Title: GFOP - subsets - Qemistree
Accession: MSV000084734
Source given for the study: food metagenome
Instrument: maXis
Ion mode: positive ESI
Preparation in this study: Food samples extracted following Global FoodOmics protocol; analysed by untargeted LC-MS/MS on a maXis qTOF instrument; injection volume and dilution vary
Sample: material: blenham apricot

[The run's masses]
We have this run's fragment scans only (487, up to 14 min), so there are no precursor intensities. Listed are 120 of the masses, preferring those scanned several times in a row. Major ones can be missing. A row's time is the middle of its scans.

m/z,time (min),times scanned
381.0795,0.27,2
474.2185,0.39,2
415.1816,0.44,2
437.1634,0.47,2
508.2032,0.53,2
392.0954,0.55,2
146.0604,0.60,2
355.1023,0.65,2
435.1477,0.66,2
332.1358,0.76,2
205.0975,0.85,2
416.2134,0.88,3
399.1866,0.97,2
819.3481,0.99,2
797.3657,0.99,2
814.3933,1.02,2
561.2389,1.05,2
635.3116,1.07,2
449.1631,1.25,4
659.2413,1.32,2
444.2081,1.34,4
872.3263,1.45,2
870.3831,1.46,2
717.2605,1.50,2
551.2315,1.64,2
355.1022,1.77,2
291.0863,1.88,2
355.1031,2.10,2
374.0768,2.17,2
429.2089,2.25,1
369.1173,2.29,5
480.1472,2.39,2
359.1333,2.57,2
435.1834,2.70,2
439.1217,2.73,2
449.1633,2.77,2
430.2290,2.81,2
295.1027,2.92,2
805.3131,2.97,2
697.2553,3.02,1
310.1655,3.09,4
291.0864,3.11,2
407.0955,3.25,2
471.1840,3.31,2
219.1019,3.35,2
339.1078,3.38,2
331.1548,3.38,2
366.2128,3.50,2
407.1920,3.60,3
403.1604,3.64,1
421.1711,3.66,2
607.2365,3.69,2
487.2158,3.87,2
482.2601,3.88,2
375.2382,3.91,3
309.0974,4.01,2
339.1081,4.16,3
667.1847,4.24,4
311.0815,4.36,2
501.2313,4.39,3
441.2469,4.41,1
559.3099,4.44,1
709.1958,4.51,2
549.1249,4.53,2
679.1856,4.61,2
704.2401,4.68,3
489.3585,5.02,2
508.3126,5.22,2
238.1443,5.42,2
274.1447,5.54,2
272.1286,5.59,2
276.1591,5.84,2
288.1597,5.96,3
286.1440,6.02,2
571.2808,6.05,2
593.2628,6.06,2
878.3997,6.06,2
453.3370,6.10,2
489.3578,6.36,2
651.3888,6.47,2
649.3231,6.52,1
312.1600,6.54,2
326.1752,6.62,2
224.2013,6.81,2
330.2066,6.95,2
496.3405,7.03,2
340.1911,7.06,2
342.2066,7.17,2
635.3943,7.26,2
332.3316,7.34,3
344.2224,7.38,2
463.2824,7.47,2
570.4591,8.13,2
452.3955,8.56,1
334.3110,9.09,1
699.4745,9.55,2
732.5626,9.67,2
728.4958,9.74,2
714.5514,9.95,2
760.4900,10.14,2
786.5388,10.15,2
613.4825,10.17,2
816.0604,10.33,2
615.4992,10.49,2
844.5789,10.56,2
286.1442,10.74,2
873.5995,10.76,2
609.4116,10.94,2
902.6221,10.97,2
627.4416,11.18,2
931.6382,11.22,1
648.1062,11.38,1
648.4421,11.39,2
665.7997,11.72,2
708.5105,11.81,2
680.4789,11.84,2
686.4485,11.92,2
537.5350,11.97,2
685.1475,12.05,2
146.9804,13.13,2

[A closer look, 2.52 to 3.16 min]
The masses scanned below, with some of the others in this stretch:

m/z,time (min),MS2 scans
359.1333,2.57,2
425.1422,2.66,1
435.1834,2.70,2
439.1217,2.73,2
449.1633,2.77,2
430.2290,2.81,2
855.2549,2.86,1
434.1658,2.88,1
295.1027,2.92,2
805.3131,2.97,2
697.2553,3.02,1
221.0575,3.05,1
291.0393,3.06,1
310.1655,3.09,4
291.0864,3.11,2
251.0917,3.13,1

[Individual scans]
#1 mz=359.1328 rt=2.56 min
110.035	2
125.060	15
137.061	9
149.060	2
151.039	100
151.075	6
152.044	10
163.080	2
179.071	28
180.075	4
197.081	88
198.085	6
Tentatively COc1cc(C(=O)CCOC2OC(CO)C(O)C(O)C2O)ccc1O or a related isomer (C16H22O9, [M+H]+). Estimated probability 0.52.
Structure candidates for C16H22O9 [M+H]+, most likely first: 0.15 COc1cc(C(=O)CCOC2OC(CO)C(O)C(O)C2O)ccc1O; 0.85 other
Peaks: m/z 125.060 C7H9O2+; m/z 137.061 C8H9O2+; m/z 151.039 C8H7O3+; m/z 151.075 C9H11O2+; m/z 179.071 C10H11O3+; m/z 197.081 C10H13O4+

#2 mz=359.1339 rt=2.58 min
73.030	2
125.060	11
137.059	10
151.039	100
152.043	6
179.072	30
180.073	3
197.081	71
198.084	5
Tentatively COc1cc(C(=O)CCOC2OC(CO)C(O)C(O)C2O)ccc1O or a related isomer (C16H22O9, [M+H]+). Estimated probability 0.52.
Structure candidates for C16H22O9 [M+H]+, most likely first: 0.15 COc1cc(C(=O)CCOC2OC(CO)C(O)C(O)C2O)ccc1O; 0.85 other
Peaks: m/z 125.060 C7H9O2+; m/z 151.039 C8H7O3+; m/z 179.072 C10H11O3+; m/z 197.081 C10H13O4+

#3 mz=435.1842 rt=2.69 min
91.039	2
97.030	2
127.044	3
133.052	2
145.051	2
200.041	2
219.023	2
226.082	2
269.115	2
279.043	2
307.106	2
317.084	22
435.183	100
Fragments with one fitting formula: 145.051 C7H5N4+, 133.052 C6H5N4+, 91.039 C3H7O3+. Formula: undetermined. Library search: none.

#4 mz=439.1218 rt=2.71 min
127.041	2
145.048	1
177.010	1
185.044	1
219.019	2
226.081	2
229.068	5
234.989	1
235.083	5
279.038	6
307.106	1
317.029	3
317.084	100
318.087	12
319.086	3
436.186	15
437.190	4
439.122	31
Tentatively O=C(OC1OC(COC2OCC(O)C(O)C2O)C(O)C(O)C1O)c1ccccc1 or a related isomer (C18H24O11, [M+Na]+). Estimated probability 0.51.
Structure candidates for C18H24O11 [M+Na]+, most likely first: 0.31 O=C(OC1OC(COC2OCC(O)C(O)C2O)C(O)C(O)C1O)c1ccccc1; 0.05 Paeonicluside, O=Cc1ccccc1OC1OC(COC2OCC(O)C(O)C2O)C(O)C(O)C1O; 0.04 O=C(OC1OC(COC2OCC(O)(CO)C2O)C(O)C(O)C1O)c1ccccc1 (in silico); 0.60 other
Peaks: m/z 229.068 C8H14NaO6+; m/z 235.083 C9H15O7+; m/z 317.084 C11H18NaO9+; m/z 439.122 C18H24NaO11+ precursor

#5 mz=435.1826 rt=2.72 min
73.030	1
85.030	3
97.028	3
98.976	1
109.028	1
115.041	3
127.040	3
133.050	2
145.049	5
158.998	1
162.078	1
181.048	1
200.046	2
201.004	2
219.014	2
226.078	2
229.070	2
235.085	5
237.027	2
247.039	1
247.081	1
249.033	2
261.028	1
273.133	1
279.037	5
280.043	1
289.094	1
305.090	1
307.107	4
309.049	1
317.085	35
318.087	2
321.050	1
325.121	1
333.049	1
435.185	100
Fragments with one fitting formula: 133.050 C5H9O4+, 127.040 C6H7O3+, 97.028 C5H5O2+. Formula: undetermined. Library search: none.

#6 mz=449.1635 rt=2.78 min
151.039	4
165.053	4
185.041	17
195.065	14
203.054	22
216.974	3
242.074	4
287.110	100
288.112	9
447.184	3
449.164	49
C17H30NaO12+; most likely C17H30O12 as [M+Na]+. No structure assigned. Estimated probability 0.97.
Structure candidates for C17H30O12 [M+Na]+, most likely first: 0.04 CC(C)CC(=O)OC1C(CO)OC(OC2(CO)OC(CO)C(O)C2O)C(O)C1O; 0.03 CC(C)CC(=O)OC1C(OC2(CO)OC(CO)C(O)C2O)OC(CO)C(O)C1O; 0.03 beta-Fructofuranosyl 4-O-(2-methylbutanoyl)-glucopyranoside, CCC(C)C(=O)OC1C(CO)OC(OC2(CO)OC(CO)C(O)C2O)C(O)C1O; 0.90 other
Peaks: m/z 151.039 C8H7O3+; m/z 195.065 C10H11O4+; m/z 203.054 C6H12NaO6+; m/z 287.110 C11H20NaO7+; m/z 449.164 C17H30NaO12+ precursor

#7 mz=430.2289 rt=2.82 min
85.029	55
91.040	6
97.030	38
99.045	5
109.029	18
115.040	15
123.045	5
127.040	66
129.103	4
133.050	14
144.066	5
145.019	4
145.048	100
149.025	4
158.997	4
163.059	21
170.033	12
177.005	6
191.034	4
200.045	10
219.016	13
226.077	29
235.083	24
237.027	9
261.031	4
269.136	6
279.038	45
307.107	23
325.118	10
C17H36NO11+; most likely C17H32O11 as [M+NH4]+. No structure assigned.

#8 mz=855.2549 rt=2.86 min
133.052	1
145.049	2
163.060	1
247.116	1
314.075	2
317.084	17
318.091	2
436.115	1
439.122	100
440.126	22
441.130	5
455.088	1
Tentatively O=C(OC1OC(COC2OCC(O)C(O)C2O)C(O)C(O)C1O)c1ccccc1 or a related isomer (C18H24O11, [2M+Na]+). This ion alone may not settle the call. Estimated probability 0.50.
Peaks: m/z 439.122 C18H24NaO11+

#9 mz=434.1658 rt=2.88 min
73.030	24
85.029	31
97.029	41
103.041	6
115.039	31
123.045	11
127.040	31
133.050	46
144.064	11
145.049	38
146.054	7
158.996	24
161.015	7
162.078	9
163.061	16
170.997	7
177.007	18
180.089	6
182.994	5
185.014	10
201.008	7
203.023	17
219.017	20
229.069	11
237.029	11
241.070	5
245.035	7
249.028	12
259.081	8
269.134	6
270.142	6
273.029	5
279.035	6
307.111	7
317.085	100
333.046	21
Appears at about the same time as scan 8, and together they fit one molecule, C18H24O11, as [2M+Na]+ there and [M+NH4]+ here. The ion is then C18H28NO11+.
Peaks: m/z 85.029 C4H5O2+; m/z 97.029 C5H5O2+; m/z 115.039 C5H7O3+; m/z 123.045 C7H7O2+; m/z 127.040 C6H7O3+; m/z 133.050 C5H9O4+; m/z 163.061 C6H11O5+; m/z 279.035 C9H11O10+; m/z 333.046 C12H13O11+

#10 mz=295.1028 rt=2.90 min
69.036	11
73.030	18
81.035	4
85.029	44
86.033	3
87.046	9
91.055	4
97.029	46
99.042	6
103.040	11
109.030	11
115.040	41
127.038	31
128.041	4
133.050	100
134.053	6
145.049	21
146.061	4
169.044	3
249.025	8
Mass differences fit C6H10O5 to 133.050, C6H12O6 to 115.040. Fragments with one fitting formula: 115.040 C5H7O3+, 97.029 C5H5O2+. Formula: undetermined. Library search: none.

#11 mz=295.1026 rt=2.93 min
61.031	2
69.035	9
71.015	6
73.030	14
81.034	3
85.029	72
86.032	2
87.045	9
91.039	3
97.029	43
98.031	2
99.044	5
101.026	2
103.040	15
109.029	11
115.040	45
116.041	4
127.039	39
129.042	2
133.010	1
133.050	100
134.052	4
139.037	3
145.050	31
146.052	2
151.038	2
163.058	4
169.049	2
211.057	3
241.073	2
The ion is C11H19O9+. Estimated probability 1.00.
Peaks: m/z 85.029 C4H5O2+; m/z 87.045 C4H7O2+; m/z 97.029 C5H5O2+; m/z 99.044 C5H7O2+; m/z 103.040 C4H7O3+; m/z 109.029 C6H5O2+; m/z 115.040 C5H7O3+; m/z 127.039 C6H7O3+; m/z 133.050 C5H9O4+; m/z 145.050 C6H9O4+

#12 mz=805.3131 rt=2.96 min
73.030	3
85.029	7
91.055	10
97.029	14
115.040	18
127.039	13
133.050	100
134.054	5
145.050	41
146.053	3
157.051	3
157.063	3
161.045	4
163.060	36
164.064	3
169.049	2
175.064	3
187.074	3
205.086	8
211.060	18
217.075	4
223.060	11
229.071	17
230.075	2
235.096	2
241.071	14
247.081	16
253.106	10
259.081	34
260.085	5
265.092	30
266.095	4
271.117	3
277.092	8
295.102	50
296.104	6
Best ion formula, uncertain: C36H53O20+. Estimated probability 0.54.
Peaks: m/z 85.029 C4H5O2+; m/z 91.055 C7H7+; m/z 97.029 C5H5O2+; m/z 115.040 C5H7O3+; m/z 127.039 C6H7O3+; m/z 133.050 C5H9O4+; m/z 145.050 C6H9O4+; m/z 163.060 C6H11O5+; m/z 205.086 C12H13O3+; m/z 211.060 C10H11O5+; m/z 223.060 C11H11O5+; m/z 229.071 C10H13O6+; m/z 241.071 C11H13O6+; m/z 259.081 C11H15O7+; m/z 277.092 C11H17O8+

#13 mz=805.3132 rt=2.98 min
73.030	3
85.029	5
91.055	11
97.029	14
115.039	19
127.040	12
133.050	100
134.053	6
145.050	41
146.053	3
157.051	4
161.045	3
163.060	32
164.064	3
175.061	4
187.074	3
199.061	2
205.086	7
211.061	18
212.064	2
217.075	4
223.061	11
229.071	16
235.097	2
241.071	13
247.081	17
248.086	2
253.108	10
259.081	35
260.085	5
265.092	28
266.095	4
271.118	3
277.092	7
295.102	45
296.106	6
Best ion formula, uncertain: C36H53O20+. Estimated probability 0.54.
Peaks: m/z 85.029 C4H5O2+; m/z 91.055 C7H7+; m/z 97.029 C5H5O2+; m/z 115.039 C5H7O3+; m/z 127.040 C6H7O3+; m/z 133.050 C5H9O4+; m/z 145.050 C6H9O4+; m/z 163.060 C6H11O5+; m/z 175.061 C7H11O5+; m/z 205.086 C12H13O3+; m/z 211.061 C10H11O5+; m/z 223.061 C11H11O5+; m/z 229.071 C10H13O6+; m/z 241.071 C11H13O6+; m/z 253.108 C13H17O5+; m/z 259.081 C11H15O7+; m/z 265.092 C10H17O8+; m/z 295.102 C11H19O9+

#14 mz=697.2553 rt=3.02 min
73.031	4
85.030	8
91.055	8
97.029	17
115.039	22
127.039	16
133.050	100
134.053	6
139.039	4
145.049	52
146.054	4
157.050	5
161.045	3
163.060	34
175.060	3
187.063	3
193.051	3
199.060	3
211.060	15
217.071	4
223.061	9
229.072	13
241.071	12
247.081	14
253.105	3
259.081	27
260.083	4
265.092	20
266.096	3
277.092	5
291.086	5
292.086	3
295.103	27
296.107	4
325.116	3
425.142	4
C29H45O19+; most likely C29H44O19 as [M+H]+. No structure assigned. Estimated probability 0.74.
Peaks: m/z 91.055 C7H7+; m/z 97.029 C5H5O2+; m/z 115.039 C5H7O3+; m/z 127.039 C6H7O3+; m/z 133.050 C5H9O4+; m/z 139.039 C7H7O3+; m/z 145.049 C6H9O4+; m/z 157.050 C7H9O4+; m/z 163.060 C6H11O5+; m/z 211.060 C10H11O5+; m/z 223.061 C11H11O5+; m/z 229.072 C10H13O6+; m/z 241.071 C11H13O6+; m/z 247.081 C10H15O7+; m/z 259.081 C11H15O7+; m/z 277.092 C11H17O8+; m/z 295.103 C11H19O9+

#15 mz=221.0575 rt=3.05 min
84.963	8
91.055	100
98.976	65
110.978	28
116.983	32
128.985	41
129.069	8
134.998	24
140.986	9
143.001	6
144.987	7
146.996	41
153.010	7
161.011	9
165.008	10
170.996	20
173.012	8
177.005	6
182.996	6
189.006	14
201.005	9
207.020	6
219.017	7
Likely calcium adduct ion: CaC6H15NO5+. Estimated probability 0.59.

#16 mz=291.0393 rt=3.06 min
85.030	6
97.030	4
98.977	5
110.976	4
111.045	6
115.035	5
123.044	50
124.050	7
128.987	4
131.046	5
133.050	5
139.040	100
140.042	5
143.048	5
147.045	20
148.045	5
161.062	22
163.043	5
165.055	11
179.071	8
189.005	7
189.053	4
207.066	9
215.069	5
Fragments with one fitting formula: 139.040 C7H7O3+, 133.050 C5H9O4+, 123.044 C7H7O2+, 111.045 C6H7O2+. Formula: undetermined. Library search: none.

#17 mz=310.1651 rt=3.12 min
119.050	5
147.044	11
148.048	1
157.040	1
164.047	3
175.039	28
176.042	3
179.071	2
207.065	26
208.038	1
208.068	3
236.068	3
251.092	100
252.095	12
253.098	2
Level 2: Sinapine | C16H24NO5 | [M]+ | COc1cc(C=CC(=O)OCC[N+](C)(C)C)cc(OC)c1O A positional isomer or stereoisomer could give the same spectrum.
Peaks: m/z 119.050 C8H7O+; m/z 147.044 C9H7O2+ coumaroyl acylium; m/z 179.071 C10H11O3+ (piece *C=Cc1cc(OC)c(O)c(OC)c1); m/z 207.065 C11H11O4+ (piece *C(=O)C=Cc1cc(OC)c(O)c(OC)c1); m/z 251.092 C13H15O5+ (piece *CCOC(=O)C=Cc1cc(OC)c(O)c(OC)c1)

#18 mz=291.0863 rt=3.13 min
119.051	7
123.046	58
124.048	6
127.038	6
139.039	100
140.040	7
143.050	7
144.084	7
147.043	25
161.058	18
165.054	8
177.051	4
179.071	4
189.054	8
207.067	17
The ion is C15H15O6+. This scan alone may not settle the call.

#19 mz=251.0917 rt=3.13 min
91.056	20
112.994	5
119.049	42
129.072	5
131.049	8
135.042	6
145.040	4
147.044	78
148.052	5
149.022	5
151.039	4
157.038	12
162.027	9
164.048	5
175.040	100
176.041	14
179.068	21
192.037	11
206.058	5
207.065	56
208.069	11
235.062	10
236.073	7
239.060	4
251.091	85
The ion is C13H15O5+. Possibly formed in the source. Estimated probability 0.97.
Peaks: m/z 119.049 C8H7O+; m/z 131.049 C9H7O+; m/z 147.044 C9H7O2+; m/z 151.039 C8H7O3+; m/z 175.040 C10H7O3+ (C3H8O2 lost); m/z 207.065 C11H11O4+ (C2H4O lost); m/z 235.062 C12H11O5+ (CH4 lost); m/z 251.091 C13H15O5+ precursor

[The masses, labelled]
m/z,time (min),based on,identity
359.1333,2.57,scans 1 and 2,"tentatively COc1cc(C(=O)CCOC2OC(CO)C(O)C(O)C2O)ccc1O or an isomer, C16H22O9 [M+H]+"
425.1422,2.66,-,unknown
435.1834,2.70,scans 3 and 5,unknown
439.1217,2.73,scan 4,"tentatively O=C(OC1OC(COC2OCC(O)C(O)C2O)C(O)C(O)C1O)c1ccccc1 or an isomer, C18H24O11 [M+Na]+"
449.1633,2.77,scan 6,probably C17H30O12 [M+Na]+
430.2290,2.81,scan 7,probably C17H32O11 [M+NH4]+
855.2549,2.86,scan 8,"tentatively O=C(OC1OC(COC2OCC(O)C(O)C2O)C(O)C(O)C1O)c1ccccc1 or an isomer, C18H24O11 [2M+Na]+"
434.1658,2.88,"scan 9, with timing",probably [M+NH4]+ of the molecule that gives 855.2549 (C18H24O11)
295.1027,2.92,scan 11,C11H19O9+
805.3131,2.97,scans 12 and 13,tentatively C36H53O20+
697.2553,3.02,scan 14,probably C29H44O19 [M+H]+
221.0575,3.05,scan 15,probably a calcium adduct ion
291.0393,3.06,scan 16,unknown
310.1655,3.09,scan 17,"putatively Sinapine, C16H24NO5 [M]+"
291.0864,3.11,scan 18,probably C15H15O6+
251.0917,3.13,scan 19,probably C13H15O5+

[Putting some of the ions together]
- At 2.86 min, 2 masses probably come from one molecule, tentatively O=C(OC1OC(COC2OCC(O)C(O)C2O)C(O)C(O)C1O)c1ccccc1 or an isomer (C18H24O11): 855.2549 [2M+Na]+ and 434.1658 [M+NH4]+.